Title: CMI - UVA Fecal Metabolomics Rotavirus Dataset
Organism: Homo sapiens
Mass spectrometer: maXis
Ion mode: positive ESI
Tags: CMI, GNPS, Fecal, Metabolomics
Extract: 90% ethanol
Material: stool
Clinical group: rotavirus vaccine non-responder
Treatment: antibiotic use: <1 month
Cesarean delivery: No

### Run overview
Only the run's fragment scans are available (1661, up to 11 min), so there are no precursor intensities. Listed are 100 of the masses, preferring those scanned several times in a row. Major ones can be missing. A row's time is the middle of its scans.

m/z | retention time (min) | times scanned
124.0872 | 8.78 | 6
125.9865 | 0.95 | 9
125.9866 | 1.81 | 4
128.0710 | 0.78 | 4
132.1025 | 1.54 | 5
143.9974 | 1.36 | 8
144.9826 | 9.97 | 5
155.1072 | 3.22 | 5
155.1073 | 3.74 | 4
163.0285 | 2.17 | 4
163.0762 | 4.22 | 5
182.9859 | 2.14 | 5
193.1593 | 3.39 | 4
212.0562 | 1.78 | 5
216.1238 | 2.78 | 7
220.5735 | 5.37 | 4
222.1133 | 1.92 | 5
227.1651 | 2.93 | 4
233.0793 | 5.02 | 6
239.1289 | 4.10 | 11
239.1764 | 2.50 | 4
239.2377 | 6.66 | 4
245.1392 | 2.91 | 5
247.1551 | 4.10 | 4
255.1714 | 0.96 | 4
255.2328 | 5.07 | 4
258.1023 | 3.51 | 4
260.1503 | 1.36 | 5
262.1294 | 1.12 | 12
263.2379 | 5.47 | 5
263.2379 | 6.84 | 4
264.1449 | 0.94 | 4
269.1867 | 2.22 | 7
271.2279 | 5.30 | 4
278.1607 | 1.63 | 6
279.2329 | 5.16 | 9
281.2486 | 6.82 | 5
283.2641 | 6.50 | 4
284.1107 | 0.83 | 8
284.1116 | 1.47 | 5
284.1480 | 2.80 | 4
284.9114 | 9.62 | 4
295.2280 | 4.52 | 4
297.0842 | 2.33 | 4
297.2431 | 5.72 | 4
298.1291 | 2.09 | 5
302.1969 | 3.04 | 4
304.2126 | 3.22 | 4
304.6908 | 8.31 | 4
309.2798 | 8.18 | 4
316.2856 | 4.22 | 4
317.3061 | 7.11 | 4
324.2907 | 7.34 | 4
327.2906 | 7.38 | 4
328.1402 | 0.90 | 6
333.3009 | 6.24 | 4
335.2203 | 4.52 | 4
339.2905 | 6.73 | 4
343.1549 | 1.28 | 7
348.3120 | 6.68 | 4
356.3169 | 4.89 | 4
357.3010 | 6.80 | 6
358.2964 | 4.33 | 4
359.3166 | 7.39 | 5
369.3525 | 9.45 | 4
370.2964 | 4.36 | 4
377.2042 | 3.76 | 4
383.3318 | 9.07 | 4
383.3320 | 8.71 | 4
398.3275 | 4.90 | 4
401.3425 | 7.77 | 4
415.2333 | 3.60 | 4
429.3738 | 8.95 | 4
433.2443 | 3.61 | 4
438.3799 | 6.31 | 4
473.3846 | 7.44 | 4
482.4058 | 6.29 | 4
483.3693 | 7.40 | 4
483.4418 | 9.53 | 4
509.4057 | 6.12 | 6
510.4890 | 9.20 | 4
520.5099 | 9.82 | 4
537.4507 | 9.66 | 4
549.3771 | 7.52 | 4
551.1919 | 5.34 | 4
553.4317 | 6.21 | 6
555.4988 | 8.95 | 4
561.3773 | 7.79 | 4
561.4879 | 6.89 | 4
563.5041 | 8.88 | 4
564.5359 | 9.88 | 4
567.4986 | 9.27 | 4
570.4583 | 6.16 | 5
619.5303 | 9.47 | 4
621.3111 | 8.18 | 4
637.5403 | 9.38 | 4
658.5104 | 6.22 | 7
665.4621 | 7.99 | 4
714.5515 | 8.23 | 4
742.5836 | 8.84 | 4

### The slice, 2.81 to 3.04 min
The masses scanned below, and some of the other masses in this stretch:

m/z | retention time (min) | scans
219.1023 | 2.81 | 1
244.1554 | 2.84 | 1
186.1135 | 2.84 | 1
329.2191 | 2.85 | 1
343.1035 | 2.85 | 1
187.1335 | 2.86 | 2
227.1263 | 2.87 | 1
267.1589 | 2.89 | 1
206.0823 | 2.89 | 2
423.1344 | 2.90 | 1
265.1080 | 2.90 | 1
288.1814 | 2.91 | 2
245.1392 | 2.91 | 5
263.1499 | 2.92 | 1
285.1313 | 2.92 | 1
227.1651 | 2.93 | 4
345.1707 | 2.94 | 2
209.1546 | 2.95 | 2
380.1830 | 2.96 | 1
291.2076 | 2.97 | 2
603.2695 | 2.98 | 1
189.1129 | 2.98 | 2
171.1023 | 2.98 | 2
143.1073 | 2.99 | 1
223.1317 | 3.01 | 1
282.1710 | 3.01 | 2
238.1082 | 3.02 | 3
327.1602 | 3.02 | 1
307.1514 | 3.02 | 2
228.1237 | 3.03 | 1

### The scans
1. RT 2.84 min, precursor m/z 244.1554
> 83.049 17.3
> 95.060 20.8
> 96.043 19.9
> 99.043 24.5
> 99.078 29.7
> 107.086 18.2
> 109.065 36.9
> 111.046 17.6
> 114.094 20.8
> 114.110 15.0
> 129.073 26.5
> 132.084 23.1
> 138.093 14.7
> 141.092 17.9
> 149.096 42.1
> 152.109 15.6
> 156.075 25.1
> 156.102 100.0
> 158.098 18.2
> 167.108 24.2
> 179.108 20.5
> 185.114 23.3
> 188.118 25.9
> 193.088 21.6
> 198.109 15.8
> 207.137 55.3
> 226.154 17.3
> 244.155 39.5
Ion formula probably C12H22NO4+.

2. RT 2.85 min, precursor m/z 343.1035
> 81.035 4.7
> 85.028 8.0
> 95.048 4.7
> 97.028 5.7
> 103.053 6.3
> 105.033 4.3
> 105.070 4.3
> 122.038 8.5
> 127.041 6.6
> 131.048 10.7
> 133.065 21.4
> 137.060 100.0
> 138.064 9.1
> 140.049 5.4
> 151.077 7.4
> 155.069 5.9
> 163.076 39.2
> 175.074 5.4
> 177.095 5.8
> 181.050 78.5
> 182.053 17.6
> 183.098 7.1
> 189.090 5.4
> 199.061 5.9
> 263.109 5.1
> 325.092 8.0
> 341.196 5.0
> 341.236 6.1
Tentatively COc1cc(C(=O)OCC2OC(O)C(O)C(O)C2O)cc(OC)c1O or a related isomer (C15H20O10, [M+H-H2O]+). A better scan would help confirm this.
Structure candidates for C15H20O10 [M+H-H2O]+, most likely first: 0.28 COc1cc(C(=O)OCC2OC(O)C(O)C(O)C2O)cc(OC)c1O; 0.08 Benzoic acid + 1O, 2MeO, O-Hex, COc1cc(C(=O)OC2OC(CO)C(O)C(O)C2O)cc(OC)c1O; 0.07 Glucosyringic acid, COc1cc(C(=O)O)cc(OC)c1OC1OC(CO)C(O)C(O)C1O; 0.03 COc1cc(C(=O)OC2C(O)OC(CO)C(O)C2O)cc(OC)c1O; 0.54 not listed
Peak formulas, by exact mass: m/z 85.028 C4H5O2+; m/z 95.048 C6H7O+; m/z 97.028 C5H5O2+; m/z 105.033 C7H5O+; m/z 105.070 C8H9+; m/z 133.065 C9H9O+; m/z 137.060 C8H9O2+; m/z 163.076 C10H11O2+ loss of C5H8O7; m/z 181.050 C9H9O4+ loss of C6H10O5; m/z 325.092 C15H17O8+ loss of H2O

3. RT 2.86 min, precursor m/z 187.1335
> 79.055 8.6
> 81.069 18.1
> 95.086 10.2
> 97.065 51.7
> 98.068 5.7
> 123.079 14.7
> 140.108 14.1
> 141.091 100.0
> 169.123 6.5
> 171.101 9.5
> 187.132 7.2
Ion formula C10H19O3+; adduct and structure open. A better scan would help confirm this.
Peak formulas, by exact mass: m/z 79.055 C6H7+; m/z 95.086 C7H11+ loss of C3H8O3; m/z 97.065 C6H9O+ loss of C4H10O2; m/z 141.091 C8H13O2+ loss of C2H6O; m/z 169.123 C10H17O2+ loss of H2O; m/z 171.101 C9H15O3+ loss of CH4; m/z 187.132 precursor

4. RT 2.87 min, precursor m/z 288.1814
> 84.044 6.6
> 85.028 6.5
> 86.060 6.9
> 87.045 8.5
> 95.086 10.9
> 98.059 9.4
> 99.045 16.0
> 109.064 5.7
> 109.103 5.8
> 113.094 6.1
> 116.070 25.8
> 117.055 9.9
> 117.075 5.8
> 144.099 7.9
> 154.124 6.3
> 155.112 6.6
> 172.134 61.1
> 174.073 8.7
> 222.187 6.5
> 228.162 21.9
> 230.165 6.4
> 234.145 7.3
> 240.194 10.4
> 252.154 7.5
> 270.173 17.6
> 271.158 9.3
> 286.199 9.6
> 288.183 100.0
Low-mass fragments fit 172.134 C9H18NO2+, 117.055 C5H9O3+, 116.070 C5H10NO2+, 99.045 C5H7O2+, 95.086 C7H11+, 87.045 C4H7O2+, 86.060 C4H8NO+, 84.044 C4H6NO+.

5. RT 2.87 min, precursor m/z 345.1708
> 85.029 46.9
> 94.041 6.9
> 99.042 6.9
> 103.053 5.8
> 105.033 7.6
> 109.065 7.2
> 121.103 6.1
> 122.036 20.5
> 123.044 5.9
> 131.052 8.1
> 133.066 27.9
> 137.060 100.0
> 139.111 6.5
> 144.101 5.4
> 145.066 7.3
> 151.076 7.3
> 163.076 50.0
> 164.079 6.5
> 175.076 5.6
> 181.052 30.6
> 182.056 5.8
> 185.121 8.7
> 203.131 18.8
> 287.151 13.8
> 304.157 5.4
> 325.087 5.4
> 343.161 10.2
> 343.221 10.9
Ion formula C20H25O5+; adduct and structure open.
Structure candidates, most likely first: 0.18 Secoisolariciresinol, COc1cc(CC(CO)C(CO)Cc2ccc(O)c(OC)c2)ccc1O as [M+H-H2O]+; 0.10 3,4-Divanillyltetrahydrofuran, COc1cc(CC2COCC2Cc2ccc(O)c(OC)c2)ccc1O as [M+H]+; 0.04 C=CCC1CC2(C(C)Cc3ccc(OC)c(O)c3)OCOC2=CC1=O as [M+H]+; 0.68 not listed
Peak formulas, by exact mass: m/z 85.029 C4H5O2+; m/z 109.065 C7H9O+; m/z 122.036 C7H6O2+•; m/z 123.044 C7H7O2+; m/z 137.060 C8H9O2+; m/z 151.076 C9H11O2+ loss of C11H14O3; m/z 163.076 C10H11O2+ loss of C10H14O3; m/z 175.076 C11H11O2+ loss of C9H14O3

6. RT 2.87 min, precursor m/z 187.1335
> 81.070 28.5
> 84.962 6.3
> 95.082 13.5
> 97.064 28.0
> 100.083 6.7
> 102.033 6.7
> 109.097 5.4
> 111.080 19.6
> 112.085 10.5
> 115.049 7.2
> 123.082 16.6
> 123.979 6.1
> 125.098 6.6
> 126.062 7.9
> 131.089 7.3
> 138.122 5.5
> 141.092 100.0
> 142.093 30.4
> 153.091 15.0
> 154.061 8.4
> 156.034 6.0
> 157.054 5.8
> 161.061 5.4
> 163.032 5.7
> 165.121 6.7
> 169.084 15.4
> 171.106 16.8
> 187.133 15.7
Likely formula C10H18O3 ([M+H]+, ion C10H19O3+).
Peak formulas, by exact mass: m/z 81.070 C6H9+ loss of C4H10O3; m/z 97.064 C6H9O+ loss of C4H10O2; m/z 141.092 C8H13O2+ loss of C2H6O; m/z 153.091 C9H13O2+; m/z 187.133 precursor

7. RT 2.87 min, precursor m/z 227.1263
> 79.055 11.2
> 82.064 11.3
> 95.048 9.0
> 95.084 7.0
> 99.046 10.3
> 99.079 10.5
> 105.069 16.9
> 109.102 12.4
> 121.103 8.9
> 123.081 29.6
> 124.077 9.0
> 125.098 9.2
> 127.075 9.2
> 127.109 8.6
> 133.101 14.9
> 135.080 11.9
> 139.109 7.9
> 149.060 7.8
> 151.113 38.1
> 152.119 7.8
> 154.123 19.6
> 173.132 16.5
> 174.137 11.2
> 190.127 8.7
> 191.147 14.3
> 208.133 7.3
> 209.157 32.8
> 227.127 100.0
Ion formula probably C10H20NaO4+. This spectrum alone may not be enough to confirm it.

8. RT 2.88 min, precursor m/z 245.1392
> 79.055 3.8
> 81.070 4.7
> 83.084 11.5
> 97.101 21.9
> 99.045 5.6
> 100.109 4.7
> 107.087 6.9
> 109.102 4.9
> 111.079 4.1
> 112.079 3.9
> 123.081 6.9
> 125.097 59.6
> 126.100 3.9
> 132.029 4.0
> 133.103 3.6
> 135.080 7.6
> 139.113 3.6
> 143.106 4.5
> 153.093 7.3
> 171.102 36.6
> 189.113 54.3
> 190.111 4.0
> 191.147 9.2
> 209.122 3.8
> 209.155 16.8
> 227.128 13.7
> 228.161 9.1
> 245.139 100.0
Ion formula C12H21O5+; adduct and structure open. A better scan would help confirm this.
Structure candidates for C12H20O5 [M+H]+, most likely first: 0.11 [(3R,5S)-2-acetyloxy-5-butan-2-yloxolan-3-yl] acetate, CCC(C)C1CC(OC(C)=O)C(OC(C)=O)O1; 0.07 CCC1(C)OC(OC(C)=O)C(OC(C)=O)C1C; 0.82 not listed
Peak formulas, by exact mass: m/z 79.055 C6H7+ loss of C6H14O5; m/z 81.070 C6H9+ loss of C6H12O5; m/z 97.101 C7H13+ loss of C5H8O5; m/z 123.081 C8H11O+ loss of C4H10O4; m/z 125.097 C8H13O+ loss of C4H8O4; m/z 135.080 C9H11O+; m/z 143.106 C8H15O2+ loss of C4H6O3; m/z 171.102 C9H15O3+ loss of C3H6O2; m/z 189.113 C9H17O4+ loss of C3H4O; m/z 227.128 C12H19O4+ loss of H2O; m/z 245.139 precursor

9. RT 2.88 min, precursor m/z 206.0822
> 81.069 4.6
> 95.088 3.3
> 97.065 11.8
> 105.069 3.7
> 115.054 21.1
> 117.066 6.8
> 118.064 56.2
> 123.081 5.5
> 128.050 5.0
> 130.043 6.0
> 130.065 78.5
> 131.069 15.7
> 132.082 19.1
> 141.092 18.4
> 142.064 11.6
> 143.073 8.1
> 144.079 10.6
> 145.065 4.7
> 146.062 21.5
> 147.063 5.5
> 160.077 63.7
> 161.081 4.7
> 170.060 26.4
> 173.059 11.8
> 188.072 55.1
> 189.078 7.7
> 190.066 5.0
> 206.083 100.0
[M+H]+ of C11H11NO3, probably Indolelactic acid, O=C(O)C(O)Cc1c[nH]c2ccccc12. Class: Indoles and derivatives.
Structure candidates for C11H11NO3 [M+H]+, most likely first: 0.86 Indolelactic acid, O=C(O)C(O)Cc1c[nH]c2ccccc12; 0.14 not listed
Peak formulas, by exact mass: m/z 81.069 C6H9+ loss of C5H3NO3; m/z 97.065 C6H9O+ loss of C5H3NO2; m/z 115.054 C9H7+ loss of C2H5NO3; m/z 118.064 C8H8N+ (piece *c1c[nH]c2ccccc12); m/z 123.081 C8H11O+ loss of C3HNO2; m/z 128.050 C9H6N+ loss of C2H6O3; m/z 130.065 C9H8N+ indolylmethyl (quinolinium); m/z 132.082 C9H10N+ (piece *Cc1c[nH]c2ccccc12); m/z 143.073 C10H9N+•; m/z 145.065 C10H9O+ loss of CH3NO2; m/z 160.077 C10H10NO+ loss of CH2O2; m/z 170.060 C11H8NO+ loss of 2 H2O; m/z 206.083 precursor

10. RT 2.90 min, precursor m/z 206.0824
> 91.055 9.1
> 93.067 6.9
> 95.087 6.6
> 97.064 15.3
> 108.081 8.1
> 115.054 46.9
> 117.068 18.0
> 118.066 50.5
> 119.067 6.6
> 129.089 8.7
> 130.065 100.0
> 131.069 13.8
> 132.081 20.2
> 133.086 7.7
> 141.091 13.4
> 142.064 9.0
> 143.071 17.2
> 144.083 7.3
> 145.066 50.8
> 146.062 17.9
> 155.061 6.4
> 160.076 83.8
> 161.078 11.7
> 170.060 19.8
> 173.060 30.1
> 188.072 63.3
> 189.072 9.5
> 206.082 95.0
Tentatively Indolelactic acid, O=C(O)C(O)Cc1c[nH]c2ccccc12 or a related isomer (C11H11NO3, [M+H]+). Class: Indoles and derivatives.
Structure candidates for C11H11NO3 [M+H]+, most likely first: 0.48 Indolelactic acid, O=C(O)C(O)Cc1c[nH]c2ccccc12; 0.07 2-hydroxy-3-(1H-indol-7-yl)propanoic acid, O=C(O)C(O)Cc1cccc2cc[nH]c12; 0.04 2-hydroxy-3-(1H-indol-6-yl)propanoic acid, O=C(O)C(O)Cc1ccc2cc[nH]c2c1; 0.03 2-hydroxy-3-(1H-indol-4-yl)propanoic acid, O=C(O)C(O)Cc1cccc2[nH]ccc12; 0.38 not listed
Peak formulas, by exact mass: m/z 97.064 C6H9O+ loss of C5H3NO2; m/z 108.081 C7H10N+ loss of C4H2O3; m/z 115.054 C9H7+ loss of C2H5NO3; m/z 118.066 C8H8N+ loss of C3H4O3; m/z 130.065 C9H8N+ loss of C2H4O3; m/z 132.081 C9H10N+ loss of C2H2O3; m/z 142.064 C10H8N+ loss of CH2O2 + H2O; m/z 145.066 C10H9O+ loss of CH3NO2; m/z 160.076 C10H10NO+ loss of CH2O2; m/z 170.060 C11H8NO+ loss of 2 H2O; m/z 206.082 precursor

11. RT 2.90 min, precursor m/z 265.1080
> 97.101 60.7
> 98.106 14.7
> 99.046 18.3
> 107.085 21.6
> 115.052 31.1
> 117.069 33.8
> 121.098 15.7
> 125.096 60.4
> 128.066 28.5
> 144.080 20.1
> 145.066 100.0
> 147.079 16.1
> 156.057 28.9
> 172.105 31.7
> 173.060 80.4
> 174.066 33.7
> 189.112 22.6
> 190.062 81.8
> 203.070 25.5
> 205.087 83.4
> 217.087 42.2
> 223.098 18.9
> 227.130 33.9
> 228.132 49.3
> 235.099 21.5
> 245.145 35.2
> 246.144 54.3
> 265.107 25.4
Ion formula probably C14H17O5+.
Peak formulas, by exact mass: m/z 97.101 C7H13+ loss of C7H4O5; m/z 107.085 C8H11+ loss of C6H6O5; m/z 125.096 C8H13O+ loss of C6H4O4; m/z 145.066 C10H9O+ loss of C4H8O4; m/z 156.057 C11H8O+•; m/z 173.060 C11H9O2+ loss of C3H8O3; m/z 190.062 C11H10O3+•; m/z 203.070 C12H11O3+ loss of C2H6O2; m/z 205.087 C12H13O3+ loss of C2H4O2; m/z 217.087 C13H13O3+ loss of CH4O2; m/z 265.107 precursor

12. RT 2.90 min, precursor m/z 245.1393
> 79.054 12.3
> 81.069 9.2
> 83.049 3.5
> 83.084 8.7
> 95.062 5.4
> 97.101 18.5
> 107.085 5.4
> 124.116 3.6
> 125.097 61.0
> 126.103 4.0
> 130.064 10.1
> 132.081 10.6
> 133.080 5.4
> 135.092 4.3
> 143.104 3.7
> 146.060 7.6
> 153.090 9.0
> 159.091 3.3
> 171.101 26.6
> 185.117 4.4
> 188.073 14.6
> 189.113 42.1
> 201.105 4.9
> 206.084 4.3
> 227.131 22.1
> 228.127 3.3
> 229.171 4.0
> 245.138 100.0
Ion formula C12H21O5+; adduct and structure open.
Peak formulas, by exact mass: m/z 79.054 C6H7+ loss of C6H14O5; m/z 83.049 C5H7O+ loss of C7H14O4; m/z 97.101 C7H13+ loss of C5H8O5; m/z 107.085 C8H11+ loss of C4H10O5; m/z 125.097 C8H13O+ loss of C4H8O4; m/z 171.101 C9H15O3+ loss of C3H6O2; m/z 185.117 C10H17O3+ loss of C2H4O2; m/z 189.113 C9H17O4+ loss of C3H4O; m/z 245.138 precursor

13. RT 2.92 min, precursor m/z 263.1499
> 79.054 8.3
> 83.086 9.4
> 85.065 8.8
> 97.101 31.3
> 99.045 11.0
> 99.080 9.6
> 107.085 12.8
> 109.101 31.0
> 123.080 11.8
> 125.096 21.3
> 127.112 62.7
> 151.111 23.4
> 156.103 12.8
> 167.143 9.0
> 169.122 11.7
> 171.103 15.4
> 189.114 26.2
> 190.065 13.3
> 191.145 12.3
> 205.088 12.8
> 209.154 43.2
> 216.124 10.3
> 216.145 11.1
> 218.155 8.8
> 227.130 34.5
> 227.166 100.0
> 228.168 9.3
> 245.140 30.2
Ion formula C12H23O6+; adduct and structure open. Another ion of the same compound would help confirm this.

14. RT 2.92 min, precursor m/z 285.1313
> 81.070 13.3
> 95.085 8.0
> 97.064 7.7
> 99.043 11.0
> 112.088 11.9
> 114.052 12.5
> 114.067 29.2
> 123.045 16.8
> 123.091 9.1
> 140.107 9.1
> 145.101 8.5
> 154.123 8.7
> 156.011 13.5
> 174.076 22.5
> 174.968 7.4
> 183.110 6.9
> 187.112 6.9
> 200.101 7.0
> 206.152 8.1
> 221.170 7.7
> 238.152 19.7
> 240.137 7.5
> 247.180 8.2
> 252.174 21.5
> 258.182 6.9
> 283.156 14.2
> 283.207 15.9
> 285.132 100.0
Ion formula C12H22NaO6+; adduct and structure open. Another ion of the same compound would help confirm this.

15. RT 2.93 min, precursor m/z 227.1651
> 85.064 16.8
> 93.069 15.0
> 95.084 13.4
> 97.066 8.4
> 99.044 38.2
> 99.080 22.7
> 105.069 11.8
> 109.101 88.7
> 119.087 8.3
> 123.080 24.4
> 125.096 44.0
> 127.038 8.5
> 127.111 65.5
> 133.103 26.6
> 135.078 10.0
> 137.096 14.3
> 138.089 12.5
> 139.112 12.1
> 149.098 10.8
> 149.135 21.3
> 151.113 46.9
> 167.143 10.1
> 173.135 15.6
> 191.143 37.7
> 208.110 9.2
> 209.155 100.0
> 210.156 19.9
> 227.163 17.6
Likely formula C13H22O3 ([M+H]+, ion C13H23O3+). A better scan would help confirm this.
Peak formulas, by exact mass: m/z 85.064 C5H9O+ loss of C8H14O2; m/z 93.069 C7H9+ loss of C6H14O3; m/z 97.066 C6H9O+ loss of C7H14O2; m/z 99.044 C5H7O2+ loss of C8H16O; m/z 99.080 C6H11O+ loss of C7H12O2; m/z 109.101 C8H13+ loss of C5H10O3; m/z 123.080 C8H11O+ loss of C5H12O2; m/z 125.096 C8H13O+ loss of C5H10O2; m/z 127.038 C6H7O3+ loss of C7H16; m/z 127.111 C8H15O+ loss of C5H8O2; m/z 137.096 C9H13O+ loss of C4H10O2; m/z 139.112 C9H15O+ loss of C4H8O2; m/z 167.143 C11H19O+ loss of C2H4O2; m/z 191.143 C13H19O+ loss of 2 H2O; m/z 227.163 precursor

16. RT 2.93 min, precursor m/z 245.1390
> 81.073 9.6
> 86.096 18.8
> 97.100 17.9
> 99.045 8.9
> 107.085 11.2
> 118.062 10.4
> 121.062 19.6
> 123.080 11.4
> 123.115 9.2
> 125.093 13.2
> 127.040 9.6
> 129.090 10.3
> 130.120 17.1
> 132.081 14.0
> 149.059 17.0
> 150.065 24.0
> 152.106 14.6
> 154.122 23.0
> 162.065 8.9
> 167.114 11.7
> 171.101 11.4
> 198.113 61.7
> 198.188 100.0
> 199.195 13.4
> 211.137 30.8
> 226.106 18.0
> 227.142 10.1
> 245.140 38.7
Low-mass fragments fit 132.081 C9H10N+, 127.040 C6H7O3+, 107.085 C8H11+, 99.045 C5H7O2+, 86.096 C5H12N+. Often a marker: 86.096 (leucine or isoleucine immonium); isomers are possible.

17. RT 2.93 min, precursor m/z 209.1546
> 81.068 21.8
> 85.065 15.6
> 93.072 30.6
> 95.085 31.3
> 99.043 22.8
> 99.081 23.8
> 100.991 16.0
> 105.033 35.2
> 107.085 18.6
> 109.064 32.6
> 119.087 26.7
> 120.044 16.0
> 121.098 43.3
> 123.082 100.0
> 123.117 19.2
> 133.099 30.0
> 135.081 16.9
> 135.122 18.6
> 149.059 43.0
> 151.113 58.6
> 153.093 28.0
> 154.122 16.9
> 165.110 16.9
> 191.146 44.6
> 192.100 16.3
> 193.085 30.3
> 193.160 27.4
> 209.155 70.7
Comes out with scan 15, and the two masses fit one molecule, C13H22O3, as [M+H]+ there and [M+H-H2O]+ here. That would make the ion C13H21O2+.

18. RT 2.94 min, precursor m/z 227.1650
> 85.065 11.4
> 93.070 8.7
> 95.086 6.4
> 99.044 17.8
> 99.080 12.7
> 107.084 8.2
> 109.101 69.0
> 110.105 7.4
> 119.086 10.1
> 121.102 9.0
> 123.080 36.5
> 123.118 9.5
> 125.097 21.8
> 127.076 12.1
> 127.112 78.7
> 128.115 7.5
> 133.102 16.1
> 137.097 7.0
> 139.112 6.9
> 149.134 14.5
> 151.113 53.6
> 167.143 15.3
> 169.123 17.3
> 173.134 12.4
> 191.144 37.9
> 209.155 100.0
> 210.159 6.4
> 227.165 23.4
Ion formula C13H23O3+; adduct and structure open.
Peak formulas, by exact mass: m/z 85.065 C5H9O+ loss of C8H14O2; m/z 93.070 C7H9+ loss of C6H14O3; m/z 95.086 C7H11+ loss of C6H12O3; m/z 99.044 C5H7O2+ loss of C8H16O; m/z 99.080 C6H11O+ loss of C7H12O2; m/z 109.101 C8H13+ loss of C5H10O3; m/z 119.086 C9H11+; m/z 121.102 C9H13+ loss of C4H10O3; m/z 123.080 C8H11O+ loss of C5H12O2; m/z 125.097 C8H13O+ loss of C5H10O2; m/z 127.076 C7H11O2+ loss of C6H12O; m/z 127.112 C8H15O+ loss of C5H8O2; m/z 133.102 C10H13+; m/z 137.097 C9H13O+ loss of C4H10O2; m/z 139.112 C9H15O+ loss of C4H8O2; m/z 151.113 C10H15O+ loss of C3H8O2; m/z 167.143 C11H19O+ loss of C2H4O2; m/z 169.123 C10H17O2+ loss of C3H6O; m/z 173.134 C13H17+ loss of 3 H2O; m/z 191.144 C13H19O+ loss of 2 H2O; m/z 209.155 C13H21O2+ loss of H2O; m/z 227.165 precursor

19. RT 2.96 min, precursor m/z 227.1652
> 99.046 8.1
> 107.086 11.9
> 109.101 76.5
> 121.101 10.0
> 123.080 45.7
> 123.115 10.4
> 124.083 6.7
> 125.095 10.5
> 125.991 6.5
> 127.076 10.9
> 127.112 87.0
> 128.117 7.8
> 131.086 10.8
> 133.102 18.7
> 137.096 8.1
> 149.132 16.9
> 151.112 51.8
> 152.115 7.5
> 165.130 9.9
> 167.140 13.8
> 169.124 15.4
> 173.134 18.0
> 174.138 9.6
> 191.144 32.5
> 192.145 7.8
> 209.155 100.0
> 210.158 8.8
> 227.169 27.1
Likely formula C13H22O3 ([M+H]+, ion C13H23O3+). A better scan would help confirm this.
Peak formulas, by exact mass: m/z 107.086 C8H11+ loss of C5H12O3; m/z 109.101 C8H13+ loss of C5H10O3; m/z 121.101 C9H13+ loss of C4H10O3; m/z 123.080 C8H11O+ loss of C5H12O2; m/z 127.076 C7H11O2+ loss of C6H12O; m/z 127.112 C8H15O+ loss of C5H8O2; m/z 131.086 C10H11+; m/z 133.102 C10H13+; m/z 137.096 C9H13O+ loss of C4H10O2; m/z 151.112 C10H15O+ loss of C3H8O2

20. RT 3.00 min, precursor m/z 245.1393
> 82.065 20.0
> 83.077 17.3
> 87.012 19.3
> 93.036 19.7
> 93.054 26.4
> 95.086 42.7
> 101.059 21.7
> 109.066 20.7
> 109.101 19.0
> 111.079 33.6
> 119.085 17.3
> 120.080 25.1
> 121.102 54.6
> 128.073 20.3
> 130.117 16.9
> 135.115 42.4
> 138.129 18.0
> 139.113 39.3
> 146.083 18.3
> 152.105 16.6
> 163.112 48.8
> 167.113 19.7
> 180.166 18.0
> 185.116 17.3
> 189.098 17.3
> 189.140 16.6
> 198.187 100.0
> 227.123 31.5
Low-mass fragments fit 121.102 C9H13+, 120.080 C8H10N+, 109.101 C8H13+, 95.086 C7H11+, 93.054 C3H9O3+, 82.065 C5H8N+. Often a marker: 120.080 (phenylalanine immonium); isomers are possible.

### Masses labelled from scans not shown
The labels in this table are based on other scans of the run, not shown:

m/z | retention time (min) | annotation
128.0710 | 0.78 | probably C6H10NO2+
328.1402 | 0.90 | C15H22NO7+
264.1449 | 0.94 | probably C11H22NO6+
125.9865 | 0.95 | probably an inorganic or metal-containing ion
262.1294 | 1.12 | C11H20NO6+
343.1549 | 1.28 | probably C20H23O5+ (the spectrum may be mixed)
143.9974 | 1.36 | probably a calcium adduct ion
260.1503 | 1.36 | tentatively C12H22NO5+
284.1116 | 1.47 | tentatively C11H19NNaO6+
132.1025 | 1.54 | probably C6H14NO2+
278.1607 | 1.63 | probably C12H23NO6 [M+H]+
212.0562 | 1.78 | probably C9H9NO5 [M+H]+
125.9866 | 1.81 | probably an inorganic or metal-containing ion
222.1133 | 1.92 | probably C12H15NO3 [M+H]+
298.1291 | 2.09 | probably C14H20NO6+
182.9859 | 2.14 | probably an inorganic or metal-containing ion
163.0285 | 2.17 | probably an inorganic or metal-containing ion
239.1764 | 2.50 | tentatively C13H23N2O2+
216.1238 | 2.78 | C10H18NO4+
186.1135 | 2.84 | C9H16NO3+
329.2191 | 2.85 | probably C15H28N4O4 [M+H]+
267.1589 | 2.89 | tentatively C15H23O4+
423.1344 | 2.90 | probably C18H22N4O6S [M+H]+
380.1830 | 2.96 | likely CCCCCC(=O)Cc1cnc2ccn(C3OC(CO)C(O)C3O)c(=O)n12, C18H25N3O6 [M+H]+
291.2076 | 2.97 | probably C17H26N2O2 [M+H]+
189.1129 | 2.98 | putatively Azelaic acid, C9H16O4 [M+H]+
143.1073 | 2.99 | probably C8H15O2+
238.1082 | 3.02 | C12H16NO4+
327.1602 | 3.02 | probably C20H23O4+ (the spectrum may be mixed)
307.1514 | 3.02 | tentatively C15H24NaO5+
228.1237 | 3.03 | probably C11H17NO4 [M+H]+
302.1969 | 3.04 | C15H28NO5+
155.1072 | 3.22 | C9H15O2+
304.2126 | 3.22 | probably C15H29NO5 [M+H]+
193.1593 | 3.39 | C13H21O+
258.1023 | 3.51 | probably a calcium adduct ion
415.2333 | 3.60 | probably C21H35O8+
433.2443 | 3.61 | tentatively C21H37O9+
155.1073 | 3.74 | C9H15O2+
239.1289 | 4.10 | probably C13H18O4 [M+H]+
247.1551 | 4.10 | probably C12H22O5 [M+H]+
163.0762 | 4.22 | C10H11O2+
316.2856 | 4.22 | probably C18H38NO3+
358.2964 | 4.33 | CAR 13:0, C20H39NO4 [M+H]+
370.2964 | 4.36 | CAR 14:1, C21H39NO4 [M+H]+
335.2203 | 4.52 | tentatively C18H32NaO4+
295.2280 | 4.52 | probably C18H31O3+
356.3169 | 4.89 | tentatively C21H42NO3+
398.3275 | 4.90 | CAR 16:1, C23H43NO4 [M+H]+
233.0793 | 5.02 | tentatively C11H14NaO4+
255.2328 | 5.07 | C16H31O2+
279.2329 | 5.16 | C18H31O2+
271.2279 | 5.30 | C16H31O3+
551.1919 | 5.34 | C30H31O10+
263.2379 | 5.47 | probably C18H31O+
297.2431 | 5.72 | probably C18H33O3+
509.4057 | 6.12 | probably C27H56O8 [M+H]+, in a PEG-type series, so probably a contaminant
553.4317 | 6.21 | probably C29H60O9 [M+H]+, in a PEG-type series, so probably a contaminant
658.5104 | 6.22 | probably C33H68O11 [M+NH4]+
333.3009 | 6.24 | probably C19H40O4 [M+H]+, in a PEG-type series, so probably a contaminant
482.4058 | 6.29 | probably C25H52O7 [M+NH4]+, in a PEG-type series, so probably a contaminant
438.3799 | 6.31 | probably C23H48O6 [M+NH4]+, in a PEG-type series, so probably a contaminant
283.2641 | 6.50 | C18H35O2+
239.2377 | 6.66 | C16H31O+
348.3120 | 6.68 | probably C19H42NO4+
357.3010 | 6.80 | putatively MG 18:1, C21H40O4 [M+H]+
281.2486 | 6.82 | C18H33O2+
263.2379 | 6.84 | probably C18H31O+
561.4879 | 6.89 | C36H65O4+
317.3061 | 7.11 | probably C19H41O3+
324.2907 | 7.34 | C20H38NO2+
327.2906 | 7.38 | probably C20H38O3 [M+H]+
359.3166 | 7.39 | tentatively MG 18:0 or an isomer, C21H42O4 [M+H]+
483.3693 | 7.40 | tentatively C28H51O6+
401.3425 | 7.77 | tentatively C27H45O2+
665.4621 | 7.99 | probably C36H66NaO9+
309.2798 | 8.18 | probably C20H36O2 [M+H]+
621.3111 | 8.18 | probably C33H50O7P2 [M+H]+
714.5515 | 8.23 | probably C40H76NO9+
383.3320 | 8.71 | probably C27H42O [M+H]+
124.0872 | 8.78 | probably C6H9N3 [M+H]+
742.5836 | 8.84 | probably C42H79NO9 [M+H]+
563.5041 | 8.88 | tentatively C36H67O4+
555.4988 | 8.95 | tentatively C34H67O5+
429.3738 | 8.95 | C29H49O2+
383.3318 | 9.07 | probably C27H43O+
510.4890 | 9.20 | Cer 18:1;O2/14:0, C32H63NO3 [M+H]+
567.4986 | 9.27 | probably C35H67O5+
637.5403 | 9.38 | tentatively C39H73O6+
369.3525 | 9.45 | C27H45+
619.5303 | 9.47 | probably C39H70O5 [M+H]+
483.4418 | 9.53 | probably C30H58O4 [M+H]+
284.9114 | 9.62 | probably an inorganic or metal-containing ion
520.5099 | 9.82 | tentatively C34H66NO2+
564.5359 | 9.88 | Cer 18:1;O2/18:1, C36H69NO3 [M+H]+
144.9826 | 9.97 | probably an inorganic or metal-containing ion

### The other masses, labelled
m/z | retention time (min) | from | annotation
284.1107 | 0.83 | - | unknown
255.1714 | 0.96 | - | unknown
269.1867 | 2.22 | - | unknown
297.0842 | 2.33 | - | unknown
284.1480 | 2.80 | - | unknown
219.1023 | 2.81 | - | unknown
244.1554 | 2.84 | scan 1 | tentatively C12H22NO4+
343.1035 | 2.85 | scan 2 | tentatively COc1cc(C(=O)OCC2OC(O)C(O)C(O)C2O)cc(OC)c1O or an isomer, C15H20O10 [M+H-H2O]+
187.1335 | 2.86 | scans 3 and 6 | probably C10H18O3 [M+H]+
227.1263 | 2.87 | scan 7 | tentatively C10H20NaO4+
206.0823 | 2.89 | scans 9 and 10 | likely Indolelactic acid, C11H11NO3 [M+H]+
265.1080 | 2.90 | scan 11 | tentatively C14H17O5+
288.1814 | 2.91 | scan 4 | unknown
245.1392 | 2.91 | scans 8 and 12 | probably C12H21O5+
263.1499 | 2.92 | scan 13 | probably C12H23O6+
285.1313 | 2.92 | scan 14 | probably C12H22NaO6+
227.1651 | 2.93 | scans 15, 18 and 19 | probably C13H22O3 [M+H]+
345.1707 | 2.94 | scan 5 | C20H25O5+
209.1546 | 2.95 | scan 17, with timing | probably [M+H-H2O]+ of the molecule that gives 227.1651 (C13H22O3)
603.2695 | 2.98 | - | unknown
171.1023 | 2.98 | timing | probably [M+H-H2O]+ of the molecule that gives 189.1129 (putatively Azelaic acid)
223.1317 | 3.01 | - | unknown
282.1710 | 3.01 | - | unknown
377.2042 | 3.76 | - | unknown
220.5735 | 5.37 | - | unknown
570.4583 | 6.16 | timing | probably [M+NH4]+ of the molecule that gives 553.4317 (C29H60O9), in a PEG-type series, so probably a contaminant
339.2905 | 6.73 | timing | probably [M+H-H2O]+ of the molecule that gives 357.3010 (putatively MG 18:1)
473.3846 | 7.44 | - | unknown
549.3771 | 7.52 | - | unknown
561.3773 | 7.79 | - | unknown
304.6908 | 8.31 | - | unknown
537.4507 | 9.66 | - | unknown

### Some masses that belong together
- At 2.93 min, 2 masses probably come from one molecule, C13H22O3: 227.1651 [M+H]+ and 209.1546 [M+H-H2O]+.
- At 2.98 min, 2 masses probably come from one molecule, putatively Azelaic acid (C9H16O4): 189.1129 [M+H]+ and 171.1023 [M+H-H2O]+.
- At 6.21 min, 2 masses probably come from one molecule, C29H60O9, in a PEG-type series, so probably a contaminant: 553.4317 [M+H]+ and 570.4583 [M+NH4]+.
- At 6.80 min, 2 masses probably come from one molecule, putatively MG 18:1 (C21H40O4): 357.3010 [M+H]+ and 339.2905 [M+H-H2O]+.